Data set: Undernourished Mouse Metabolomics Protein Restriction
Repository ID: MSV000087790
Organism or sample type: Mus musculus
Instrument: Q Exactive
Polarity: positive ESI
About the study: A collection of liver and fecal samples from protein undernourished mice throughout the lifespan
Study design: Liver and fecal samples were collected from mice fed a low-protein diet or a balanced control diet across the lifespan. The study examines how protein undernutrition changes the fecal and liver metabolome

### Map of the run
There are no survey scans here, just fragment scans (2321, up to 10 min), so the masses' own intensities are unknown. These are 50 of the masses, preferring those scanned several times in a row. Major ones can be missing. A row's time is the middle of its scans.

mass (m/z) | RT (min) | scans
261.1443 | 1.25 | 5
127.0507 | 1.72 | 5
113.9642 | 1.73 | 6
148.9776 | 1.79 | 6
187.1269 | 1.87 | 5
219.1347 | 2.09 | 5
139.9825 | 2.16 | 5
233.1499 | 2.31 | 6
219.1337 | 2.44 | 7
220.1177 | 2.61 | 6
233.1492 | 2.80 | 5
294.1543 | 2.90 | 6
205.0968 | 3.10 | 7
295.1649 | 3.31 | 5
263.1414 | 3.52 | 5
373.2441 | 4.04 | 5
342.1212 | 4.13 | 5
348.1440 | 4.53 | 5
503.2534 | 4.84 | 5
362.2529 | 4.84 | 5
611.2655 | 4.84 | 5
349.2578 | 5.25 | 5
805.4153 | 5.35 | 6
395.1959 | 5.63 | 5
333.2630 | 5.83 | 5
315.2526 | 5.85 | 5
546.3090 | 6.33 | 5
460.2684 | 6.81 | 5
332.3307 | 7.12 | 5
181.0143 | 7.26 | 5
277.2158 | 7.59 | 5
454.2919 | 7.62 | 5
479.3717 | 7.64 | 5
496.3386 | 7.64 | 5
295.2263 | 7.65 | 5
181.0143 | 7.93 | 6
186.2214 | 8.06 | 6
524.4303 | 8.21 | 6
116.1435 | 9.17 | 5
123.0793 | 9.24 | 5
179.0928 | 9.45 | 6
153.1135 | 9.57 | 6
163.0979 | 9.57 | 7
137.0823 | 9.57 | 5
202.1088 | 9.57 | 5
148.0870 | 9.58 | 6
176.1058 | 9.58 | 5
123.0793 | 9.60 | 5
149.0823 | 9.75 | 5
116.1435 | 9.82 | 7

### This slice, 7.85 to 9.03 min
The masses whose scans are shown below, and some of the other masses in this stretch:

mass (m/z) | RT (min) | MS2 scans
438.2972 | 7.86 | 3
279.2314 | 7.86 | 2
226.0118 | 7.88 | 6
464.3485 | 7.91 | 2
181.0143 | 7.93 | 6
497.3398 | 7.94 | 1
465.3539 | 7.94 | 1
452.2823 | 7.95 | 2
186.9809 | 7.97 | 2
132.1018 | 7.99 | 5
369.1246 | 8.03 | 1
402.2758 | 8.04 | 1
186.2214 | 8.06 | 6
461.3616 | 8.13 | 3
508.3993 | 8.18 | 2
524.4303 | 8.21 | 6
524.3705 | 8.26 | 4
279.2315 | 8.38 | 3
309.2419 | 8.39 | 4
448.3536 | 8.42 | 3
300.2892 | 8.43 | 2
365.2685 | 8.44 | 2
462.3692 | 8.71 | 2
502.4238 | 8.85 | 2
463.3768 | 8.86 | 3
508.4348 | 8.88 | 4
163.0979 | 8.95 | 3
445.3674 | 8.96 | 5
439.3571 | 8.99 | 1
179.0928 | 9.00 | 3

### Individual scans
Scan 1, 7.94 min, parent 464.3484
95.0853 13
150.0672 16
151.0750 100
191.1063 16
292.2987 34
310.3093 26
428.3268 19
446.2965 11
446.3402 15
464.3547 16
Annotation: Precursor loses 2 H2O to 428.3268. By mass alone: 95.0853 C7H11+. Candidate ion formulas, none certain: C26H46N3O4+ 0.40. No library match.

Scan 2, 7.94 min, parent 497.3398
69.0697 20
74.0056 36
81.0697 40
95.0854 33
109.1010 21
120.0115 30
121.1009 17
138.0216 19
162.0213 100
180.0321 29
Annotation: Ion formula probably C24H51NO7P+. The selected precursor is its M+1 isotope peak.

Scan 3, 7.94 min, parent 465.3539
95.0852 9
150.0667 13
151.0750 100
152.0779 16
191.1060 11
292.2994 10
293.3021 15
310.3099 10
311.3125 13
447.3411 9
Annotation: Candidate ion formulas, none certain: C23H49N2O7+ 0.67. Top candidate: [M+H]+ of C23H48N2O7. If C23H49N2O7+: peaks explained: 447.3411 C23H47N2O6+, 310.3099 C20H40NO+, 292.2994 C20H38N+, 191.1060 C12H15O2+, 151.0750 C9H11O2+, 95.0852 C7H11+. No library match.

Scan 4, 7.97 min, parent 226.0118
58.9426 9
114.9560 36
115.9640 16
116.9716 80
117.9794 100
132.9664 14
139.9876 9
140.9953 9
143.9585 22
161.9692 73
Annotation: Reads as inorganic or metal-containing ion.

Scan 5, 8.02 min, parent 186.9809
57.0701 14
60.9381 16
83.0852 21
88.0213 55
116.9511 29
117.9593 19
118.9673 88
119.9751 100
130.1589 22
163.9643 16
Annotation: Reads as inorganic or metal-containing ion.

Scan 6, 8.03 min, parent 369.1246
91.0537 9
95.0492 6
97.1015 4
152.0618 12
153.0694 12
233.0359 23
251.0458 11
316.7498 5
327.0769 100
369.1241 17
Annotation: Tentatively diphenyl (4-propan-2-ylphenyl) phosphate, CC(C)c1ccc(OP(=O)(Oc2ccccc2)Oc2ccccc2)cc1 or a related isomer (C21H21O4P, [M+H]+). Likely class: Organic phosphoric acids and derivatives.
Peak assignments:
  369.1241 = precursor
  327.0769 = C18H16O4P+ loss of C3H6
  251.0458 = C12H12O4P+
  233.0359 = C12H10O3P+
  153.0694 = C12H9+
  152.0618 = C12H8+•
  95.0492 = C6H7O+
  91.0537 = C7H7+

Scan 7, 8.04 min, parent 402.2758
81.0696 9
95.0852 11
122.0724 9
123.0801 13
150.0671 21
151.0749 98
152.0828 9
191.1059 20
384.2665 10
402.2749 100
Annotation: Candidate ion formulas, none certain: C21H41NO4P+ 0.51; C23H36N3O3+ 0.09. Top candidate: [M+H]+ of C21H40NO4P. If C21H41NO4P+: peaks explained: 384.2665 C21H39NO3P+, 123.0801 C8H11O+, 95.0852 C7H11+, 81.0696 C6H9+. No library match.

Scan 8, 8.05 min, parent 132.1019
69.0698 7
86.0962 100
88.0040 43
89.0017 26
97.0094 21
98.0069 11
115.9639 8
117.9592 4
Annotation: Likely formula C6H13NO2 ([M+H]+, ion C6H14NO2+). Much of the strong signal is not assigned to this ion.

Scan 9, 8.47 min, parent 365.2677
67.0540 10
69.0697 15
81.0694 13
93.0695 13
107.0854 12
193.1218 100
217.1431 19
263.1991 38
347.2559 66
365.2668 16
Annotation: The ion is C22H37O4+. Likely class: Fatty Acyls.
Peak assignments:
  365.2668 = precursor
  347.2559 = C22H35O3+ loss of H2O
  263.1991 = C17H27O2+
  217.1431 = C11H21O4+
  193.1218 = C12H17O2+
  107.0854 = C8H11+
  93.0695 = C7H9+
  81.0694 = C6H9+
  69.0697 = C5H9+
  67.0540 = C5H7+

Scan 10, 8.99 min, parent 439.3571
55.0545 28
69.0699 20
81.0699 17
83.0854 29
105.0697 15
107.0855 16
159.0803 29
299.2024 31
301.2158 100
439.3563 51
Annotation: The ion is C30H47O2+.
Peak assignments:
  439.3563 = precursor
  301.2158 = C20H29O2+
  159.0803 = C11H11O+
  107.0855 = C8H11+
  105.0697 = C8H9+
  83.0854 = C6H11+
  81.0699 = C6H9+
  69.0699 = C5H9+
  55.0545 = C4H7+

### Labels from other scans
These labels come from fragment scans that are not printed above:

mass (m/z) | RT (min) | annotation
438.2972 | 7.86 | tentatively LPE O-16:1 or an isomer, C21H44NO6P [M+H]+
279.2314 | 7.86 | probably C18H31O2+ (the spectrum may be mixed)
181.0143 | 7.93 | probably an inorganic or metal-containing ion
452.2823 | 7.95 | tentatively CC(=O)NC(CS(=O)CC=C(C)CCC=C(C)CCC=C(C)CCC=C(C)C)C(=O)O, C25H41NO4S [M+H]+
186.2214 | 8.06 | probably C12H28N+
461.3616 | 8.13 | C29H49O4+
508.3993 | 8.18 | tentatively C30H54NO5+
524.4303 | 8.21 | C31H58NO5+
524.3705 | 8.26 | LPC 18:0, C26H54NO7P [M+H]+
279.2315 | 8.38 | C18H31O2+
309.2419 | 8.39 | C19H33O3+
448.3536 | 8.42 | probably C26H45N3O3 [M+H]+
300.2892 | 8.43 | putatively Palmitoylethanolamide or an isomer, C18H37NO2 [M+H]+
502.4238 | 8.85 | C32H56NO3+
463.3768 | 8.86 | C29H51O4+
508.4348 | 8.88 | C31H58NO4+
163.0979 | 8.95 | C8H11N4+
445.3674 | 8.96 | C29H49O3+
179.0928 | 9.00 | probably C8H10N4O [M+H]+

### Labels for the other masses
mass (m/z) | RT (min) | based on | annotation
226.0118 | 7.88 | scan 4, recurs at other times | probably an inorganic or metal-containing ion (perhaps background, or a peak's tail)
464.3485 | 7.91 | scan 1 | not assigned
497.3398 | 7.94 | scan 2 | perhaps an isotope peak of C24H51NO7P+
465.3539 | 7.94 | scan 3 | not assigned
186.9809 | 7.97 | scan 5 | probably an inorganic or metal-containing ion
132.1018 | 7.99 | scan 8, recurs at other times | probably C6H13NO2 [M+H]+ (the spectrum may be mixed) (perhaps background, or a peak's tail)
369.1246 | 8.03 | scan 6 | tentatively diphenyl (4-propan-2-ylphenyl) phosphate or an isomer, C21H21O4P [M+H]+, usually a lab contaminant
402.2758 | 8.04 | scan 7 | not assigned
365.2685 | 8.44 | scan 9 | C22H37O4+
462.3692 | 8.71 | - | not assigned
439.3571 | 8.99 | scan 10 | C30H47O2+